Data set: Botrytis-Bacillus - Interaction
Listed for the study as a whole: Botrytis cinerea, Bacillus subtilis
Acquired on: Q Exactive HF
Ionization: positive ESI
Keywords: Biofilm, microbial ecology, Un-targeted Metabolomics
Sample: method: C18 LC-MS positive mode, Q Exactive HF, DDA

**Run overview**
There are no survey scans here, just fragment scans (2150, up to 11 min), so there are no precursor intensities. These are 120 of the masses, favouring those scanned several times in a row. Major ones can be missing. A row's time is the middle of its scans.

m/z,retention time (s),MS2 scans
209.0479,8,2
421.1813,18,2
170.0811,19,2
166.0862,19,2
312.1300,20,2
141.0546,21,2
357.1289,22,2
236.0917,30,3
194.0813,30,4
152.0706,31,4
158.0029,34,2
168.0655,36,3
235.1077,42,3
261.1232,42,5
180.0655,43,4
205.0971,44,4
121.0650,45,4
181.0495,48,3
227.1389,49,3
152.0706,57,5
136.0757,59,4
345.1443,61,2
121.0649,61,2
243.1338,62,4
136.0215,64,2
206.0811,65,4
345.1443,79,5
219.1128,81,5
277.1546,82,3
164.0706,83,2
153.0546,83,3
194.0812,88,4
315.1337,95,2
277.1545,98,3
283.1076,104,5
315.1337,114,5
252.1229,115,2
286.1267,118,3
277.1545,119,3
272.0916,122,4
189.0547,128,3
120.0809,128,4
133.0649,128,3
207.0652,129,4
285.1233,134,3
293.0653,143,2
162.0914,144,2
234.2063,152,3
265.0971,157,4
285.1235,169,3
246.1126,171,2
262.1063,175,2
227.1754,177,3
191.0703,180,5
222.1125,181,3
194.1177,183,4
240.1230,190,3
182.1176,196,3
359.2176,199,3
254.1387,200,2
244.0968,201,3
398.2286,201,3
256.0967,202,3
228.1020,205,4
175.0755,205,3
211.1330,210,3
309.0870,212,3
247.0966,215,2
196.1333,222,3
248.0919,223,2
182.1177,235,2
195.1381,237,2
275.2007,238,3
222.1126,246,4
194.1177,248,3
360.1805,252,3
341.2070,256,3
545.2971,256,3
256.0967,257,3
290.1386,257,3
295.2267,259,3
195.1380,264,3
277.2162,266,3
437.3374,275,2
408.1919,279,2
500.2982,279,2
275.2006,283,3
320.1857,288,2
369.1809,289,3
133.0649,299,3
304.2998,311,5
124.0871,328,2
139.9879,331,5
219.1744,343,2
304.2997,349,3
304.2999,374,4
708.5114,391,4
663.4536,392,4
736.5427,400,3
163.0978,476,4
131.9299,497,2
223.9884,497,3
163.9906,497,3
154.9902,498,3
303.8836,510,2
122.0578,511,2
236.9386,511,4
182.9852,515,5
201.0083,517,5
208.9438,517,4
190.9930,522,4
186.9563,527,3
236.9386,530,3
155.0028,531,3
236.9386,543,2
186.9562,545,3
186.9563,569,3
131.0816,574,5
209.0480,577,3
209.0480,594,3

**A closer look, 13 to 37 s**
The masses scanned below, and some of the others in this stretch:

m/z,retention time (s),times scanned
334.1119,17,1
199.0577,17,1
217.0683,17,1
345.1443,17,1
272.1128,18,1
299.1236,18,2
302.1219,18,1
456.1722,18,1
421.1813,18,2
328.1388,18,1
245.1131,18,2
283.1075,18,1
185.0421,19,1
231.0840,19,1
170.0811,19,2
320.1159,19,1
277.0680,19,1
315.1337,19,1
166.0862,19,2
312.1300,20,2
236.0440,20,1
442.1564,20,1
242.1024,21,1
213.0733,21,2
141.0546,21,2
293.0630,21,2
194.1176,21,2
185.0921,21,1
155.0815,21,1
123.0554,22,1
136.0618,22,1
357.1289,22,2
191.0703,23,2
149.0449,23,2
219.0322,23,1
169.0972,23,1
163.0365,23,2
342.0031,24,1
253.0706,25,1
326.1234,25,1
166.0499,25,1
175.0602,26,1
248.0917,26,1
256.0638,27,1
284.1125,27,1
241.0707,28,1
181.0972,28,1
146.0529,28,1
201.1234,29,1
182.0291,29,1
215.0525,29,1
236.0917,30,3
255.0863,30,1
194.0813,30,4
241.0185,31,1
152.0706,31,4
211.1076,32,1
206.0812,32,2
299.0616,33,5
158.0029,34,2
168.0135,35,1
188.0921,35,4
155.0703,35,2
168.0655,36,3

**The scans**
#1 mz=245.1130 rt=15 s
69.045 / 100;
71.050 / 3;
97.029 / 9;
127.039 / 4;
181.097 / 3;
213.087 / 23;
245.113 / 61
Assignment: Peaks explained: 213.087 C9H13N2O4+, 127.039 C6H7O3+, 97.029 C5H5O2+, 69.045 C3H5N2+. Best ion formula, uncertain: C10H17N2O5+. Confidence 0.87.

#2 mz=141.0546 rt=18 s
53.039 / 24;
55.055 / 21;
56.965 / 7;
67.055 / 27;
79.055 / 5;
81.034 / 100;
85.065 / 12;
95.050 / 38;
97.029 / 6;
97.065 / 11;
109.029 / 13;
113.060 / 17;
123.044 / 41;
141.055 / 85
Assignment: Assigned product ions: 123.044 C7H7O2+, 81.034 C5H5O+. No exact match. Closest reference: Vanylglycol, COc1cc(C(O)CO)ccc1O ([M+H-H2O]+ 167.0703), shifted by -26.0157 (-C2H2). (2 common, 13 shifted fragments) Ion formula C7H9O3+. The formula is firmer than the structure.

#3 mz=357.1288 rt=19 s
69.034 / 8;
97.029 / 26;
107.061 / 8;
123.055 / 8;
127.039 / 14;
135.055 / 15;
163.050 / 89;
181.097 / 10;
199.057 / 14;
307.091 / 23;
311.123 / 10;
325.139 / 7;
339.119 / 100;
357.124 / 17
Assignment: Fragment formulas: 339.119 C15H19N2O7+, 163.050 C8H7N2O2+, 97.029 C5H5O2+. Best ion formula, uncertain: C15H21N2O8+. Confidence 0.82.

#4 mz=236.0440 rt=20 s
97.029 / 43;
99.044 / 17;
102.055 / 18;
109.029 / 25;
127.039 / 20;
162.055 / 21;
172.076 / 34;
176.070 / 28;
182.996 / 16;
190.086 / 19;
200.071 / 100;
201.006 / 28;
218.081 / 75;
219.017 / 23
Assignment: Precursor loses NH3 to 219.017, H2O + NH3 to 201.006. Low-mass fragments fit 127.039 C6H7O3+, 102.055 C4H8NO2+, 99.044 C5H7O2+, 97.029 C5H5O2+. Formula: undetermined. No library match.

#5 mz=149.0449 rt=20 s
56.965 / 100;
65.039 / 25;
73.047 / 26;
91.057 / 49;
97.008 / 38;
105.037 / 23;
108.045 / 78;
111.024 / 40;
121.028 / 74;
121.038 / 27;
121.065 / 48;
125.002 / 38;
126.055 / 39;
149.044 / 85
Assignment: Low-mass fragments fit 126.055 C6H8NO2+. Formula: undetermined. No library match.

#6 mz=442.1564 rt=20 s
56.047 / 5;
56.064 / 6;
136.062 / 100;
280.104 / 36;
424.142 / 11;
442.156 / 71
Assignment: Peaks explained: 280.104 C11H14N5O4+, 136.062 C5H6N5+. Ion C17H24N5O9+, likely [M+H]+ of C17H23N5O9; structure open. Confidence 0.91.

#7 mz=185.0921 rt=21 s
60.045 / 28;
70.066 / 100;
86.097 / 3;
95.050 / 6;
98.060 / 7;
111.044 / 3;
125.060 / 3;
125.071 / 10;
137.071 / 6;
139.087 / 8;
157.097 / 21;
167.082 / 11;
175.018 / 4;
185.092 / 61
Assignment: Precursor loses H2O to 167.082, CO to 157.097, C2H4O2 to 125.071. Ion C8H13N2O3+, likely [M+H]+ of C8H12N2O3; structure open. Confidence 0.85.
Ranked candidates for C8H12N2O3 [M+H]+:
O=C1NC(CO)C(=O)N2CCCC12: 0.49
none of these: 0.51

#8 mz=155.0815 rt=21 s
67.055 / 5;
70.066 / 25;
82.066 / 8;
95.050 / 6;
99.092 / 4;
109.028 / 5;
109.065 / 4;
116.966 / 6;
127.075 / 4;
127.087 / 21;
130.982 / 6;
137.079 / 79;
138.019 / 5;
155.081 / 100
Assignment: Precursor loses CO to 127.087. Fragments: 127.087 C6H11N2O+, 95.050 C6H7O+, 82.066 C5H8N+, 70.066 C4H8N+. Ion formula C7H11N2O2+; adduct and structure open.

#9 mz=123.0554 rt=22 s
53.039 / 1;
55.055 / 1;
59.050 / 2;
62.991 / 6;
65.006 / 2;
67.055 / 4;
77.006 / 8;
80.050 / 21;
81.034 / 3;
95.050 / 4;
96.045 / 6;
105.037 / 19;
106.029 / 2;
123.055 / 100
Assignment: Precursor loses HCN to 96.045, HNCO to 80.050. Assigned ions: 96.045 C5H6NO+, 81.034 C5H5O+, 80.050 C5H6N+, 67.055 C5H7+. Best structure, with high confidence: Nicotinamide, NC(=O)c1cccnc1 (C6H6N2O, [M+H]+).

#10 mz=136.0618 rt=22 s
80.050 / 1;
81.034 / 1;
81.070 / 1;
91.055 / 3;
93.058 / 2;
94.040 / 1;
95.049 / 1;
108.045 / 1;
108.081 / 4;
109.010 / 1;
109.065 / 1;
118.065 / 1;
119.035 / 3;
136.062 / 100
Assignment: Precursor loses NH3 to 119.035. Assigned product ions: 119.035 C5H3N4+, 94.040 C4H4N3+. Ion formula C5H6N5+; adduct and structure open.

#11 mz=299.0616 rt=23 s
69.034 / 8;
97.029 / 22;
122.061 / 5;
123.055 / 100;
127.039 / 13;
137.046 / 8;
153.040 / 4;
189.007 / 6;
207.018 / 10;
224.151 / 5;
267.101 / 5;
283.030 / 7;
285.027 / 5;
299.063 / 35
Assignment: Low-mass fragments fit 137.046 C5H5N4O+, 97.029 C5H5O2+. Candidate ion formulas, none certain: C10H11N4O7+, score 0.09. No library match.

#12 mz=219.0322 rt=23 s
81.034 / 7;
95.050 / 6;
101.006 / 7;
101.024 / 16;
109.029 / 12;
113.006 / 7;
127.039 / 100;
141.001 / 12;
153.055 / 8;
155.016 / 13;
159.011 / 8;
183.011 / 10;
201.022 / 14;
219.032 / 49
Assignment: Fragment formulas: 201.022 C8H9O4S+, 155.016 C7H7O2S+, 141.001 C6H5O2S+, 127.039 C6H7O3+, 109.029 C6H5O2+, 101.024 C4H5O3+. Best ion formula, uncertain: C8H11O5S+. Confidence 0.82.

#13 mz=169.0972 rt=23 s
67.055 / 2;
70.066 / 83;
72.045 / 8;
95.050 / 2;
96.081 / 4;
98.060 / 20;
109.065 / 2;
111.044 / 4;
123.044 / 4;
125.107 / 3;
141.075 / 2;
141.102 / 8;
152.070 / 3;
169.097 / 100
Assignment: Fragment formulas: 141.102 C7H13N2O+, 98.060 C5H8NO+, 70.066 C4H8N+. Likely Cyclo(-Ala-Pro), CC1N=C(O)C2CCCN2C1=O (C8H12N2O2, [M+H]+). Confidence 0.71. Class: Carboxylic acids and derivatives.
Ranked candidates for C8H12N2O2 [M+H]+:
Cyclo(-Ala-Pro), CC1N=C(O)C2CCCN2C1=O: 0.71
none of these: 0.29

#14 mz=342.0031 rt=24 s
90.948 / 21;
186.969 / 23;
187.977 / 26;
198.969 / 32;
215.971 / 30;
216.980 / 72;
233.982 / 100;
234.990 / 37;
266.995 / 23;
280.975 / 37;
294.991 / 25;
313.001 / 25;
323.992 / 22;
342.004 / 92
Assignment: Likely inorganic or metal-containing ion. Confidence 0.80.

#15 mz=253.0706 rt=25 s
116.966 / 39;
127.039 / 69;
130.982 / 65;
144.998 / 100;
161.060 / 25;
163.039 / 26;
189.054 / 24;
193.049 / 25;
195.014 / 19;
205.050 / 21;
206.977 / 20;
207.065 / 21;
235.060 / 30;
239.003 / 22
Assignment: Precursor loses H2O to 235.060, CH2O2 to 207.065, C2H4O2 to 193.049, CH2O2 + H2O to 189.054. Fragment formulas: 235.060 C12H11O5+, 163.039 C9H7O3+, 127.039 C6H7O3+. Ion formula C12H13O6+; adduct and structure open.

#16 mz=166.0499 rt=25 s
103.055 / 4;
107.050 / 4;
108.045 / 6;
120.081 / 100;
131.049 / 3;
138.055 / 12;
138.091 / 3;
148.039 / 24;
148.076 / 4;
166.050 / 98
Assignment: Precursor loses H2O to 148.039, CO to 138.055. Fragment formulas: 148.039 C8H6NO2+, 138.055 C7H8NO2+. Ion C8H8NO3+, likely [M+H]+ of C8H7NO3; structure open.

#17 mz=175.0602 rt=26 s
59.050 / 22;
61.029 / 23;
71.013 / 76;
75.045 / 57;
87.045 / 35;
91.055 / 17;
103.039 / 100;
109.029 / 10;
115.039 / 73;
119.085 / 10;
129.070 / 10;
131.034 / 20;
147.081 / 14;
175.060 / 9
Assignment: Fragments: 115.039 C5H7O3+, 103.039 C4H7O3+, 75.045 C3H7O2+, 71.013 C3H3O2+. Ion formula C7H11O5+; adduct and structure open. Confidence 0.99.

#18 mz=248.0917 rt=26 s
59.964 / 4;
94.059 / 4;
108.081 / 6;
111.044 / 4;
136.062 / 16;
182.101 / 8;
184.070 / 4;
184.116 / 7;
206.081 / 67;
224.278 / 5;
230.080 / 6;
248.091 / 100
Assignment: Precursor loses C2H2O to 206.081. Ion C13H14NO4+, likely [M+H]+ of C13H13NO4; structure open. This scan alone may not settle the call. Confidence 0.81.

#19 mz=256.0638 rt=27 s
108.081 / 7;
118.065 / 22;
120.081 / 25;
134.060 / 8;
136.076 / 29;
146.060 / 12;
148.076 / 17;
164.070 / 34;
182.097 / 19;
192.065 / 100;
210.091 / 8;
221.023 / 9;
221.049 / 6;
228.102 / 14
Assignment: Low-mass fragments fit 148.076 C9H10NO+, 136.076 C8H10NO+, 120.081 C8H10N+, 118.065 C8H8N+, 108.081 C7H10N+. Formula: undetermined. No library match.

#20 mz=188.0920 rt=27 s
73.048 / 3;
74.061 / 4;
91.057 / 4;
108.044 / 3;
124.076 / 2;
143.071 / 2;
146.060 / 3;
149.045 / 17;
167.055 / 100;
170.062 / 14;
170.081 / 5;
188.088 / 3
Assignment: Likely siloxane background ion. Confidence 0.95.

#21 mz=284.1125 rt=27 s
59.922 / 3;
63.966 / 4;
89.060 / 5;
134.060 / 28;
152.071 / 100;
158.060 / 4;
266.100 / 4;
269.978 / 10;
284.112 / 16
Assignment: Precursor loses C5H8O4 to 152.071. Fragments: 158.060 C10H8NO+, 152.071 C8H10NO2+, 134.060 C8H8NO+, 89.060 C4H9O2+. Ion C13H18NO6+, likely [M+H]+ of C13H17NO6; structure open. Confidence 0.74.

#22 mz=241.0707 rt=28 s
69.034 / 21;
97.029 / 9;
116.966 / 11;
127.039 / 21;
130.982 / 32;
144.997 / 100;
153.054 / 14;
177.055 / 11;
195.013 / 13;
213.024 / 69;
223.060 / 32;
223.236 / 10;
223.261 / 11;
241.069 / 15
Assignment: Precursor loses H2O to 223.060, CH2O2 + H2O to 177.055. Peaks explained: 223.060 C11H11O5+, 69.034 C4H5O+. Ion formula C11H13O6+; adduct and structure open. Some main peaks are unassigned, so the spectrum may be mixed.

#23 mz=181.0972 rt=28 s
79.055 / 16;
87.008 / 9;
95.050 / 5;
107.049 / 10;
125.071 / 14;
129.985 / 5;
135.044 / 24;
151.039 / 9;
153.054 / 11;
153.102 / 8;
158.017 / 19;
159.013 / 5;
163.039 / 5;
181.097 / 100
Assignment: Precursor loses CO to 153.102. Fragments: 135.044 C8H7O2+, 125.071 C6H9N2O+, 107.049 C7H7O+, 79.055 C6H7+. Best ion formula, uncertain: C9H13N2O2+. Confidence 0.78.

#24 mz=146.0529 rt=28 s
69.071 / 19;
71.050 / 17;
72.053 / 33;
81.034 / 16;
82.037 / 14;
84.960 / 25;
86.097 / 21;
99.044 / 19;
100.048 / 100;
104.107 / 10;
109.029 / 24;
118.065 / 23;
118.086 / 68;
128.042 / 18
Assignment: Precursor loses H2O to 128.042, CH2O2 to 100.048, CH2O2 + H2O to 82.037, C2H2O3 to 72.053. Formula: undetermined. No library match.

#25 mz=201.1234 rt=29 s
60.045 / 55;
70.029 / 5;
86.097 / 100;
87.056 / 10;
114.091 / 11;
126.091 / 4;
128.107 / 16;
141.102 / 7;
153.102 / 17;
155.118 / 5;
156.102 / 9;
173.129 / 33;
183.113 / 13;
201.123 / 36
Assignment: Precursor loses H2O to 183.113, CO to 173.129. Fragment formulas: 173.129 C8H17N2O2+, 153.102 C8H13N2O+, 86.097 C5H12N+, 60.045 C2H6NO+. Ion C9H17N2O3+, likely [M+H]+ of C9H16N2O3; structure open. Confidence 0.90.

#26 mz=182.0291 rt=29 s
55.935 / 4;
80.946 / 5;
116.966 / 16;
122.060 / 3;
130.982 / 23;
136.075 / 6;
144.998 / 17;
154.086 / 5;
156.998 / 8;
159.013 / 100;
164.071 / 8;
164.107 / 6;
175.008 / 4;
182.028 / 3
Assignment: Likely inorganic or metal-containing ion. This scan alone may not settle the call. Confidence 0.78.

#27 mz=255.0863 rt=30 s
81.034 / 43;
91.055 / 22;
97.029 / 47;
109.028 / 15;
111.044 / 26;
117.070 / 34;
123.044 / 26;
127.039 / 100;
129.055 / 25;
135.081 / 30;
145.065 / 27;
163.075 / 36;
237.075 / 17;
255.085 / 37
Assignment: Fragment formulas: 163.075 C10H11O2+, 127.039 C6H7O3+, 97.029 C5H5O2+, 81.034 C5H5O+. Ion formula C12H15O6+; adduct and structure open. Confidence 0.99.

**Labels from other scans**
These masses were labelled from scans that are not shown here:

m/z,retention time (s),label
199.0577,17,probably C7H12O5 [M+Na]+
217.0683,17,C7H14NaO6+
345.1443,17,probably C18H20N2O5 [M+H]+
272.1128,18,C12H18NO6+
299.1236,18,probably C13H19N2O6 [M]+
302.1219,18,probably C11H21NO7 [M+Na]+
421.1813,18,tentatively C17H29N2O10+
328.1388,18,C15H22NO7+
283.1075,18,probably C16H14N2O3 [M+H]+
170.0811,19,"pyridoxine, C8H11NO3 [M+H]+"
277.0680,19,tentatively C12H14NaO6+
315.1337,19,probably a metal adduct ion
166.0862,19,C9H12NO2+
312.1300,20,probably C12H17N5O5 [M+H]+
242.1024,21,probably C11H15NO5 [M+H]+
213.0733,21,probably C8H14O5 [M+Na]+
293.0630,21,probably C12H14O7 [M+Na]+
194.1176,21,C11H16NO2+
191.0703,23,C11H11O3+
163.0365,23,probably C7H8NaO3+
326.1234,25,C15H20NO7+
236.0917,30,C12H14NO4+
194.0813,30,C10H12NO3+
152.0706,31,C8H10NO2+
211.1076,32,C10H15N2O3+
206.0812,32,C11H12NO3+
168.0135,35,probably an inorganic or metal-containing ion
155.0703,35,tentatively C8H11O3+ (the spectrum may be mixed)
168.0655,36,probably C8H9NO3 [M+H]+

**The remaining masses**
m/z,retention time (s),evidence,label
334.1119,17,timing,probably [M+Na]+ of the molecule that gives 312.1300 (C12H17N5O5)
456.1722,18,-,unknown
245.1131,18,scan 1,tentatively C10H17N2O5+
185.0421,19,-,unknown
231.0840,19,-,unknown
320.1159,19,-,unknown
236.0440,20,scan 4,unknown
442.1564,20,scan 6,probably C17H23N5O9 [M+H]+
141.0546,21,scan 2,C7H9O3+
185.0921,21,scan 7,probably C8H12N2O3 [M+H]+
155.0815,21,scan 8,probably C7H11N2O2+
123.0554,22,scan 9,"likely Nicotinamide, C6H6N2O [M+H]+"
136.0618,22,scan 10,probably C5H6N5+
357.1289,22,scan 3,tentatively C15H21N2O8+
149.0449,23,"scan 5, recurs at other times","unknown (perhaps background, or a peak's tail)"
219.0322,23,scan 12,tentatively C8H11O5S+
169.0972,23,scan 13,"likely Cyclo(-Ala-Pro), C8H12N2O2 [M+H]+"
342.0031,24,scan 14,probably an inorganic or metal-containing ion
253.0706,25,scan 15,probably C12H13O6+
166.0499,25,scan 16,probably C8H7NO3 [M+H]+
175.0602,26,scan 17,C7H11O5+
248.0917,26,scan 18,probably C13H13NO4 [M+H]+
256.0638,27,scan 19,unknown
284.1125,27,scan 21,probably C13H17NO6 [M+H]+
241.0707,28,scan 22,probably C11H13O6+ (the spectrum may be mixed)
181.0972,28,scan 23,tentatively C9H13N2O2+
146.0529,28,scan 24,unknown
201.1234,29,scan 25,probably C9H16N2O3 [M+H]+
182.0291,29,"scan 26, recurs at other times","probably an inorganic or metal-containing ion (perhaps background, or a peak's tail)"
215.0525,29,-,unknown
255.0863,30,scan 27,C12H15O6+
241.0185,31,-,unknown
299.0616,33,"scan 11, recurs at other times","unknown (perhaps background, or a peak's tail)"
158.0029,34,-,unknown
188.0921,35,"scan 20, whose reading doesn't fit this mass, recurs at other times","unknown (perhaps background, or a peak's tail)"

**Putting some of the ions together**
- At 20 s, 2 masses probably come from one molecule, C12H17N5O5: 312.1300 [M+H]+ and 334.1119 [M+Na]+.